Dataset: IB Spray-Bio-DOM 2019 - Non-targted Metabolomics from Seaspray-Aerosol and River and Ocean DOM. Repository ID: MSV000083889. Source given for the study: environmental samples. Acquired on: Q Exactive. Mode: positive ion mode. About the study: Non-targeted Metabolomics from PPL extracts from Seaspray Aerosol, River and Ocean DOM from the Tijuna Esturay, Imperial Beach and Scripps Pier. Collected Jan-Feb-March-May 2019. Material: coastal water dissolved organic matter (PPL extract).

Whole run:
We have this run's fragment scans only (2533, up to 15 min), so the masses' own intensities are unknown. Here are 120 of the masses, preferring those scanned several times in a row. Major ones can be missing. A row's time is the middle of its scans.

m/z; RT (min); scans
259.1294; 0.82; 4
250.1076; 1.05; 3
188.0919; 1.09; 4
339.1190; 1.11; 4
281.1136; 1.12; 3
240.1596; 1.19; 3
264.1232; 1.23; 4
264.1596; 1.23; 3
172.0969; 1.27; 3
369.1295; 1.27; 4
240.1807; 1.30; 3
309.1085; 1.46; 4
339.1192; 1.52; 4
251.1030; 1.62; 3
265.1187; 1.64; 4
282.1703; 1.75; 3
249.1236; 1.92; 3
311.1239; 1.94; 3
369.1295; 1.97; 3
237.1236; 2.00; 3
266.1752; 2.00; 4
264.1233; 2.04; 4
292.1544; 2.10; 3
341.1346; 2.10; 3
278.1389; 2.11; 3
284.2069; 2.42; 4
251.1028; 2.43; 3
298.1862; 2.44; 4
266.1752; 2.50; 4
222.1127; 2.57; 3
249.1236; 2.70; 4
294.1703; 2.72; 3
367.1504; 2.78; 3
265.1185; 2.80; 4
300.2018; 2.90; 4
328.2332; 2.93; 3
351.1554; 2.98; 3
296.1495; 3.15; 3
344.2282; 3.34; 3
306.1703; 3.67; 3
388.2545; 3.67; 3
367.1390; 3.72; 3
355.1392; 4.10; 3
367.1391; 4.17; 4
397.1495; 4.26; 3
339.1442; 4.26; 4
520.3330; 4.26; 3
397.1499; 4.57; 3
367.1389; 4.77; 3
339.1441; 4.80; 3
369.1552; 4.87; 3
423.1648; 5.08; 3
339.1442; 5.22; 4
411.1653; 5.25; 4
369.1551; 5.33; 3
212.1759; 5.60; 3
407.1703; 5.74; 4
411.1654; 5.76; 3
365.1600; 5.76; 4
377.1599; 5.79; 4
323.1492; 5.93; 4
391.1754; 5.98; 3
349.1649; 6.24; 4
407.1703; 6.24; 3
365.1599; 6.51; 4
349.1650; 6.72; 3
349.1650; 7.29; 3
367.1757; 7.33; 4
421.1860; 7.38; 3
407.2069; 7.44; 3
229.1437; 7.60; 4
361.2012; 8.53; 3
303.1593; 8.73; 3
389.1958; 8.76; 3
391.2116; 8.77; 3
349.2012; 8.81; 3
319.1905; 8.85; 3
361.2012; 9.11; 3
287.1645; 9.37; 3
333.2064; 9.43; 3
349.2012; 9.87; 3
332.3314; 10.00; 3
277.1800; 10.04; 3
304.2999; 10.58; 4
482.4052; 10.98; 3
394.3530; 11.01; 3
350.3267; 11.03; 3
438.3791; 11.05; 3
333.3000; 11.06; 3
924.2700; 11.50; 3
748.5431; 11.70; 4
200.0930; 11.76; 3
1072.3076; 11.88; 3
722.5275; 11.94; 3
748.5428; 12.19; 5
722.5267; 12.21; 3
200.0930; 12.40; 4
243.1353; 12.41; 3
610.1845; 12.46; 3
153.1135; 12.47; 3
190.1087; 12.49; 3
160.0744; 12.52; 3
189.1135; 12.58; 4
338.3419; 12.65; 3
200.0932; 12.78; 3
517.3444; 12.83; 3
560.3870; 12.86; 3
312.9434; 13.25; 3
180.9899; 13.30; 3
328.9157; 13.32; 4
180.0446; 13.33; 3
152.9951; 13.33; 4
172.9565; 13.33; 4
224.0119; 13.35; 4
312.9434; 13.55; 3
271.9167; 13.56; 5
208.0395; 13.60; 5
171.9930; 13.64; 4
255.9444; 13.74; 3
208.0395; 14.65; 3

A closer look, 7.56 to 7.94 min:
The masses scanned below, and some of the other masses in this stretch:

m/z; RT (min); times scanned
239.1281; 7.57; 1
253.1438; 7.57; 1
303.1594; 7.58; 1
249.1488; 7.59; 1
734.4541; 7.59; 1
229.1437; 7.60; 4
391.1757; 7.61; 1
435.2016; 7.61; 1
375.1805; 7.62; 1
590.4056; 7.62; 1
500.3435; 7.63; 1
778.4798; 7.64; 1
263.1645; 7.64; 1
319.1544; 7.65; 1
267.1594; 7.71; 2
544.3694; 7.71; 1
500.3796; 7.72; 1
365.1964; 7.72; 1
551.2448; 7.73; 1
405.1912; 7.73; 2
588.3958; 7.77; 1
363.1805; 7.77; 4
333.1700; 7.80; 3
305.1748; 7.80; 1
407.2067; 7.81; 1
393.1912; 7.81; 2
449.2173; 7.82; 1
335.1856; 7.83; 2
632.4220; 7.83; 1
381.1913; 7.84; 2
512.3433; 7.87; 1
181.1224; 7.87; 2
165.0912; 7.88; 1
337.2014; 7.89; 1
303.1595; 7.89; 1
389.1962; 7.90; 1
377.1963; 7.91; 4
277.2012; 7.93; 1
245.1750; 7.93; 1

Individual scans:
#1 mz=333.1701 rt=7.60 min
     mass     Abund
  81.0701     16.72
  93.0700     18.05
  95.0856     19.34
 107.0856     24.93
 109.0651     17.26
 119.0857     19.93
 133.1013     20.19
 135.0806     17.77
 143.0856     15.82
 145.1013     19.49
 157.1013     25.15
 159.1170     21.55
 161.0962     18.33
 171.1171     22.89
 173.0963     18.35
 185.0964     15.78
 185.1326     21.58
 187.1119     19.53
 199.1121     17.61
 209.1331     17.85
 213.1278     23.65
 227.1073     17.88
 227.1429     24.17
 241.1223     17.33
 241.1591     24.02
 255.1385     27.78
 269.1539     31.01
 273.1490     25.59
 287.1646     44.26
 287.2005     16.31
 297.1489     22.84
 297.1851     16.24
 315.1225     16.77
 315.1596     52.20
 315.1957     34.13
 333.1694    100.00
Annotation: Peaks explained: 315.1596 C19H23O4+, 287.1646 C18H23O3+. Ion formula C19H25O5+; adduct and structure open. (p = 1.00)

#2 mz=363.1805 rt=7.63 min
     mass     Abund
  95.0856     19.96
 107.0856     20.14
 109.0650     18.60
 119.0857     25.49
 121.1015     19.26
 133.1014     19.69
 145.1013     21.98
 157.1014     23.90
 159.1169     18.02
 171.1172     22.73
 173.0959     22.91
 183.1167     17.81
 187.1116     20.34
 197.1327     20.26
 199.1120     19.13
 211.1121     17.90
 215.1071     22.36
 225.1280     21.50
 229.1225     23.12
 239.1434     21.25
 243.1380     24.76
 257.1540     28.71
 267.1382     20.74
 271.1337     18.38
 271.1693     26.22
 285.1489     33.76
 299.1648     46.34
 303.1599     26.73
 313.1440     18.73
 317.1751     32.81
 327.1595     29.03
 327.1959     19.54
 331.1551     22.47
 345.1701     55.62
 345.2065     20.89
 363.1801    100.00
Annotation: Fragments: 345.1701 C20H25O5+, 299.1648 C19H23O3+. Likely formula C20H26O6 ([M+H]+, ion C20H27O6+). (p = 0.93)

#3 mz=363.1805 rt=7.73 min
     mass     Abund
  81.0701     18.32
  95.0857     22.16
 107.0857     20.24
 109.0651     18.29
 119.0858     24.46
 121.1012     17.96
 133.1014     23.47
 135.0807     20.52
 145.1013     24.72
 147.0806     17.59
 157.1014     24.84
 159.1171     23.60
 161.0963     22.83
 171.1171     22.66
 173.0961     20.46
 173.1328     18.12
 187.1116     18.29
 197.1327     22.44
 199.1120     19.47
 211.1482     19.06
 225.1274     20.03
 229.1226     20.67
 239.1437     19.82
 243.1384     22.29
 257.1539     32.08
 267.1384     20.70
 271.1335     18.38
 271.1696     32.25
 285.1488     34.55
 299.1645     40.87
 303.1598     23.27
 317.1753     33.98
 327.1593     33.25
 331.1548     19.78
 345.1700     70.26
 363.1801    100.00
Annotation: Peaks explained: 345.1700 C20H25O5+, 317.1753 C19H25O4+, 299.1645 C19H23O3+, 285.1488 C18H21O3+. Ion formula C20H27O6+; adduct and structure open. (p = 1.00)

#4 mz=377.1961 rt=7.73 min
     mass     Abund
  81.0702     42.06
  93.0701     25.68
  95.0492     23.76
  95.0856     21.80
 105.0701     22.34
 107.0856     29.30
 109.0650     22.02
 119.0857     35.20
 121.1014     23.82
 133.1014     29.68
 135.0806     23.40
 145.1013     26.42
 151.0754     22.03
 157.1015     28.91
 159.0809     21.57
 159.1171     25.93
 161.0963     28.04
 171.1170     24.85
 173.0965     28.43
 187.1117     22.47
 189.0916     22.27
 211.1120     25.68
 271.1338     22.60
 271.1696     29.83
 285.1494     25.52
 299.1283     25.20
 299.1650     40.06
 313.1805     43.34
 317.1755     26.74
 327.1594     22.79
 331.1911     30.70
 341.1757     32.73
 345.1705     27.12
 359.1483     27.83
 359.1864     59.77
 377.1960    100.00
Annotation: Peaks explained: 359.1864 C21H27O5+, 313.1805 C20H25O3+, 299.1650 C19H23O3+, 81.0702 C6H9+. Likely formula C21H28O6 ([M+H]+, ion C21H29O6+). (p = 0.87)

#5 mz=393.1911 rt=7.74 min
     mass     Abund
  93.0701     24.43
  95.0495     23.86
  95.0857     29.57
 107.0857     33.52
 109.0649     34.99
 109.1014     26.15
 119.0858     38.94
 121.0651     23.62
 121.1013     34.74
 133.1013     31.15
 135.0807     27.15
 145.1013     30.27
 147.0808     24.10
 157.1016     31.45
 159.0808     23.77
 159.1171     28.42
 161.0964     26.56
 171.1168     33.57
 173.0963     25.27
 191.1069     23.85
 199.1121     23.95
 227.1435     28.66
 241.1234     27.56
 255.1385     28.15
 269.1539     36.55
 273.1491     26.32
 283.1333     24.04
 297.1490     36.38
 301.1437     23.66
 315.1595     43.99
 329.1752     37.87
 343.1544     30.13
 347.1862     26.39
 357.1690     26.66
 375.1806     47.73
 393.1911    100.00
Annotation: Fragment formulas: 375.1806 C21H27O6+, 315.1595 C19H23O4+. Likely formula C21H28O7 ([M+H]+, ion C21H29O7+). (p = 0.87)

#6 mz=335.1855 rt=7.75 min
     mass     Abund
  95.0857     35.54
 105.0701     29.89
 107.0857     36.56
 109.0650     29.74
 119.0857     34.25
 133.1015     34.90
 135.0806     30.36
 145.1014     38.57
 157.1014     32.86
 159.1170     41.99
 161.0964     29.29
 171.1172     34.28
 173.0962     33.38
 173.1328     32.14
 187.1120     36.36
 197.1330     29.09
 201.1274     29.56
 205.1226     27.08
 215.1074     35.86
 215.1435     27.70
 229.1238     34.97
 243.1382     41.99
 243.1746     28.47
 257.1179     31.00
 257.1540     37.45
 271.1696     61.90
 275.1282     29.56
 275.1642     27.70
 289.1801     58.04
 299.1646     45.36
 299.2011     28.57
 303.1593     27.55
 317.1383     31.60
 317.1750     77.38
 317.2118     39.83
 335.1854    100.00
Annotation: Fragment formulas: 317.1750 C19H25O4+, 289.1801 C18H25O3+, 271.1696 C18H23O2+. Ion formula C19H27O5+; adduct and structure open. (p = 1.00)

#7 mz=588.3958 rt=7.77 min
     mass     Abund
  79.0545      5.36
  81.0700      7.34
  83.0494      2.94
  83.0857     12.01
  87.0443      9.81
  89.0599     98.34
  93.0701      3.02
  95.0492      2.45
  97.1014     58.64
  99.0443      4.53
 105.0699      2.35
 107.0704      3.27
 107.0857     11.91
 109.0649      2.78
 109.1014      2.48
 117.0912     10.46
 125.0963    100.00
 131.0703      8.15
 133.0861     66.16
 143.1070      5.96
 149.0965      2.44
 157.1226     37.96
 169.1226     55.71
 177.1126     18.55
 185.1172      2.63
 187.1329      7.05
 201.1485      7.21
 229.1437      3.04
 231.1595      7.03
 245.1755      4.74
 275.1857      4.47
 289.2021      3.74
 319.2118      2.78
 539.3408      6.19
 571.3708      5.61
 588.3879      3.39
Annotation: Assigned ions: 125.0963 C8H13O+, 89.0599 C4H9O2+. Likely formula C27H54O12 ([M+NH4]+, ion C27H58NO12+). (p = 1.00)

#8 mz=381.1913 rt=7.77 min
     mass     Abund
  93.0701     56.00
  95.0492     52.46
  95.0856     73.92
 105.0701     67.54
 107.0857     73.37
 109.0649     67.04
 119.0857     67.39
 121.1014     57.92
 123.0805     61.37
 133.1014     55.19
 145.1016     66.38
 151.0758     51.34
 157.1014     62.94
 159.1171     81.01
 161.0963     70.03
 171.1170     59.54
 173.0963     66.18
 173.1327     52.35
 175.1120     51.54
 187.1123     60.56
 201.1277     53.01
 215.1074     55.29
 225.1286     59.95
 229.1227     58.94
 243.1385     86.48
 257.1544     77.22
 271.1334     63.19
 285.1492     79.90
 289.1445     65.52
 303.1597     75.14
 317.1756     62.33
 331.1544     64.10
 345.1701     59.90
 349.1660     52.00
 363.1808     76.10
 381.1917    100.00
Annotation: Assigned product ions: 363.1808 C20H27O6+, 303.1597 C18H23O4+, 285.1492 C18H21O3+, 257.1544 C17H21O2+, 243.1385 C16H19O2+, 159.1171 C12H15+. Likely formula C20H28O7 ([M+H]+, ion C20H29O7+). (p = 0.97)

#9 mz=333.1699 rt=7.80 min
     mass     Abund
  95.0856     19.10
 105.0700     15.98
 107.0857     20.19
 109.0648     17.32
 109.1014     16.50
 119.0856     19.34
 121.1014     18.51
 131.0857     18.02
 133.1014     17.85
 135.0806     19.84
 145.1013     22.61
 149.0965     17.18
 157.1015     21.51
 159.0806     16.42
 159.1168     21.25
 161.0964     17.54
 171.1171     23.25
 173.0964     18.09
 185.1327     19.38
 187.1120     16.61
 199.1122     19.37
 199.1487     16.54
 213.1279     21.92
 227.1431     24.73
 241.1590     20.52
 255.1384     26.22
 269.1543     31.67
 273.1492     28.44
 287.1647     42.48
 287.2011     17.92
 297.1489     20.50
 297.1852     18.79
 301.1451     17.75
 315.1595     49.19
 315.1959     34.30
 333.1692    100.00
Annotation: Fragment formulas: 315.1595 C19H23O4+, 287.1647 C18H23O3+, 269.1543 C18H21O2+. Ion formula C19H25O5+; adduct and structure open. (p = 1.00)

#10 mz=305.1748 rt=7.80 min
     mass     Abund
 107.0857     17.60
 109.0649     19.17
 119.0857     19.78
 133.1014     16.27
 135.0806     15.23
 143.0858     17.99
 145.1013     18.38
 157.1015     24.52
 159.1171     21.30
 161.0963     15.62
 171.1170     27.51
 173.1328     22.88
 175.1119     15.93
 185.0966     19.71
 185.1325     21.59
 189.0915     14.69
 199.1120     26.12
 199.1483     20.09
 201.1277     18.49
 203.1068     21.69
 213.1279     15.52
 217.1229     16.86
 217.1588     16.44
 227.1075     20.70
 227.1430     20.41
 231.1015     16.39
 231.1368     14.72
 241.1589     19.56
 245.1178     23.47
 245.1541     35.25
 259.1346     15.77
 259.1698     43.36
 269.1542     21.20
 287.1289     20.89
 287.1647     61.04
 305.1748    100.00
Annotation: Assigned ions: 287.1647 C18H23O3+, 259.1698 C17H23O2+, 245.1541 C16H21O2+, 171.1170 C13H15+. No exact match. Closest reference: parthenolide, C=C1C(=O)OC2C1CCC(C)=CCCC1(C)OC21 ([M+H]+ 249.1485), shifted by +56.0262 (+C3H4O). That gives C18H24O4 ([M+H]+). The scaffold is a hypothesis.

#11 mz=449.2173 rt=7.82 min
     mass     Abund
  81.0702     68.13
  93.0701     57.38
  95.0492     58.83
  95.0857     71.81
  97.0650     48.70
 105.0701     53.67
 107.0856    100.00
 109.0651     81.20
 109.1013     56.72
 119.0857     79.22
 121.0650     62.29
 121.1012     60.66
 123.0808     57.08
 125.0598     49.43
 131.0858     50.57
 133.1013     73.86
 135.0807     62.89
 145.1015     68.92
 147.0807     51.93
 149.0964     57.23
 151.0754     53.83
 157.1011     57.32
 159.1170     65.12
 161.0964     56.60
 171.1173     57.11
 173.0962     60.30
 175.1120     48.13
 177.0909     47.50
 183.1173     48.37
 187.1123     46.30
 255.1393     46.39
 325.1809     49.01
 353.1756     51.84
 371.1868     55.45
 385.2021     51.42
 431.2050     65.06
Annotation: Assigned product ions: 133.1013 C10H13+, 119.0857 C9H11+, 109.0651 C7H9O+, 107.0856 C8H11+. Likely formula C24H32O8 ([M+H]+, ion C24H33O8+). (p = 0.93)

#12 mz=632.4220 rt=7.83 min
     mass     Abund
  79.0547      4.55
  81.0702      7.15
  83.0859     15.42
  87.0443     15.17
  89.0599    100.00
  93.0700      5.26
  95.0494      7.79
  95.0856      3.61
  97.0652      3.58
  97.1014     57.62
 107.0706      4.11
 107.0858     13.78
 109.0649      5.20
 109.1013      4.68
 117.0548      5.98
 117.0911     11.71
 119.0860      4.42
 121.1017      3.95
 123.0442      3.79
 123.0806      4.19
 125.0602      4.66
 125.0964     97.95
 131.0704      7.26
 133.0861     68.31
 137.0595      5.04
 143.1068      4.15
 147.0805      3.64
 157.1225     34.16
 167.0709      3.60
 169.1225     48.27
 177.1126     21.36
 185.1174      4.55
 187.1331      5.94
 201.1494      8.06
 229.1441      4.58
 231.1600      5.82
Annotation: Fragments: 133.0861 C6H13O3+, 125.0964 C8H13O+, 89.0599 C4H9O2+. Likely formula C29H58O13 ([M+NH4]+, ion C29H62NO13+). (p = 0.98).
Structure candidates for C29H58O13 [M+NH4]+, most likely first:
COC(=O)CCCCCCCOCCOCCOCCOCCOCCOCCOCCOCCOCCOCCO (in silico) (16%)
none of these (84%)

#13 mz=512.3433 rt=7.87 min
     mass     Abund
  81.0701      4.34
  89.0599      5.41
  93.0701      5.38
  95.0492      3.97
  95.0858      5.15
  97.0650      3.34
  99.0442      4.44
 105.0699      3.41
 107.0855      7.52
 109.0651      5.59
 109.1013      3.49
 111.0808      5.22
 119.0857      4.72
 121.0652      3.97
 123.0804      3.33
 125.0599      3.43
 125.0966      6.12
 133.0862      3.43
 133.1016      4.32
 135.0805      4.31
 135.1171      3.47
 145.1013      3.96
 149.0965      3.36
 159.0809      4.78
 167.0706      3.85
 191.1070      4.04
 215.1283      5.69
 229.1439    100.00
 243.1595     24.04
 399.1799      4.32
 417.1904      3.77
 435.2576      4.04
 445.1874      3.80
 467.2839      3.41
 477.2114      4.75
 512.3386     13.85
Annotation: Fragment formulas: 243.1595 C13H23O4+, 229.1439 C12H21O4+, 215.1283 C11H19O4+, 125.0966 C8H13O+, 109.0651 C7H9O+, 107.0855 C8H11+. Likely formula C24H46O10 ([M+NH4]+, ion C24H50NO10+). (p = 0.93)

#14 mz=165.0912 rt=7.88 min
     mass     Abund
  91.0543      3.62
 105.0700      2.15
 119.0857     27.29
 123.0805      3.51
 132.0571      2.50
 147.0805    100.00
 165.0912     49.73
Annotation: Fragments: 147.0805 C10H11O+, 119.0857 C9H11+. Likely formula C10H12O2 ([M+H]+, ion C10H13O2+). (p = 0.72).
Structure candidates for C10H12O2 [M+H]+, most likely first:
3,5-dimethyl-7,7a-dihydro-6H-1-benzofuran-2-one, CC1=CC2=C(C)C(=O)OC2CC1 (10%)
3,3-dimethyl-4,5-dihydro-2-benzofuran-1-one, CC1(C)OC(=O)C2=C1CCC=C2 (8%)
none of these (82%)

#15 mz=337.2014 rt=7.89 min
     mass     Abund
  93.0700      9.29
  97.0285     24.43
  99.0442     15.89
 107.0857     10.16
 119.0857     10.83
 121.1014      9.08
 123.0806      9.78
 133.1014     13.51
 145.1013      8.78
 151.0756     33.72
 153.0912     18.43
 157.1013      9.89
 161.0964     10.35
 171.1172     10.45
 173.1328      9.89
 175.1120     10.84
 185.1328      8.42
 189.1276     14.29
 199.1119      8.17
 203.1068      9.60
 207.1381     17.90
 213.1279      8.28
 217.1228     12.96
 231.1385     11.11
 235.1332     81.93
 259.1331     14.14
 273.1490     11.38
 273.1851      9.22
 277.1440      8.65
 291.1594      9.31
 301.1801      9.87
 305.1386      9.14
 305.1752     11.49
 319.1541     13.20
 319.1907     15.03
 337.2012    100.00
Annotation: Assigned ions: 235.1332 C14H19O3+, 151.0756 C9H11O2+, 97.0285 C5H5O2+. Ion formula C19H29O5+; adduct and structure open. (p = 0.99)

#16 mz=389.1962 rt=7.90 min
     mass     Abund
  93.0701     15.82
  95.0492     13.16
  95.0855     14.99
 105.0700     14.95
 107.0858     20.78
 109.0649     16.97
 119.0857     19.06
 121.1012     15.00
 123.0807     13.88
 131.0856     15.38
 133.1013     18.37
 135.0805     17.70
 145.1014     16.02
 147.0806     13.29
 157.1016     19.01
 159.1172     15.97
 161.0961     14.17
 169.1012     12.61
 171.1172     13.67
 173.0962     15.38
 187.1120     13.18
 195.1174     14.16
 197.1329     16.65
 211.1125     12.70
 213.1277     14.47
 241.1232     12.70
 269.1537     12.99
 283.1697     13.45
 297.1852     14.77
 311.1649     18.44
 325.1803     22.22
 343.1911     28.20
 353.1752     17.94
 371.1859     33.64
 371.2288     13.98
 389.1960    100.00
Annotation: Assigned product ions: 371.1859 C22H27O5+, 343.1911 C21H27O4+. Ion formula C22H29O6+; adduct and structure open. (p = 1.00)

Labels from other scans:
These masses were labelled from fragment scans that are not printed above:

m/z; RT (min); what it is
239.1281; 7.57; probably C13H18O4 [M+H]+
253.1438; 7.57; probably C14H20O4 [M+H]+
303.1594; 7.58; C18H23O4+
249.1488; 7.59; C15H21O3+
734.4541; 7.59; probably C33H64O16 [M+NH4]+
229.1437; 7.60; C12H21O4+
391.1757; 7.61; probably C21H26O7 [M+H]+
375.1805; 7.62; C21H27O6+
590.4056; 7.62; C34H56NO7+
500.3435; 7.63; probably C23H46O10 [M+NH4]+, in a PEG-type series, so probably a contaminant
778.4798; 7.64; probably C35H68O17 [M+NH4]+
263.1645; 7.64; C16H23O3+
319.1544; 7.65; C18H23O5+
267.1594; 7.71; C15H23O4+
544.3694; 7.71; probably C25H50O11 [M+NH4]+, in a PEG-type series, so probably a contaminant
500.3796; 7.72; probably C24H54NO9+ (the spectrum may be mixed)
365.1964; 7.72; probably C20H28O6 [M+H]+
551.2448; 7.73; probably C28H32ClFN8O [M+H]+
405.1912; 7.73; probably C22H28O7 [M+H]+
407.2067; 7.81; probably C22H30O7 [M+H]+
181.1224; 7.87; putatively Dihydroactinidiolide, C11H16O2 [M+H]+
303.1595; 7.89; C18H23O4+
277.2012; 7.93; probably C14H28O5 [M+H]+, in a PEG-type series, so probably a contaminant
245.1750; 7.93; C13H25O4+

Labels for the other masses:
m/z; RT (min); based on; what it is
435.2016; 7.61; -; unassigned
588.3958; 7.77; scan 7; probably C27H54O12 [M+NH4]+, in a PEG-type series, so probably a contaminant
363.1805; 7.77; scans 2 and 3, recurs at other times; probably C20H26O6 [M+H]+ (perhaps background, or a peak's tail)
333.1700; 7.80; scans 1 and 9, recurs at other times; C19H25O5+ (perhaps background, or a peak's tail)
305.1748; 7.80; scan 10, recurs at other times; probably C18H24O4 [M+H]+ (perhaps background, or a peak's tail)
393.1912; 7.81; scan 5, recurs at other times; probably C21H28O7 [M+H]+ (perhaps background, or a peak's tail)
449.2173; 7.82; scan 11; probably C24H32O8 [M+H]+
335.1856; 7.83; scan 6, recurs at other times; C19H27O5+ (perhaps background, or a peak's tail)
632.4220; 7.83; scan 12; probably C29H58O13 [M+NH4]+, in a PEG-type series, so probably a contaminant
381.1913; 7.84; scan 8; probably C20H28O7 [M+H]+
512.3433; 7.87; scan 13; probably C24H46O10 [M+NH4]+
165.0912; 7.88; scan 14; probably C10H12O2 [M+H]+
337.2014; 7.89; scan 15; C19H29O5+
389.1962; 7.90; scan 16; C22H29O6+
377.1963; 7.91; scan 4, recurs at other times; probably C21H28O6 [M+H]+ (perhaps background, or a peak's tail)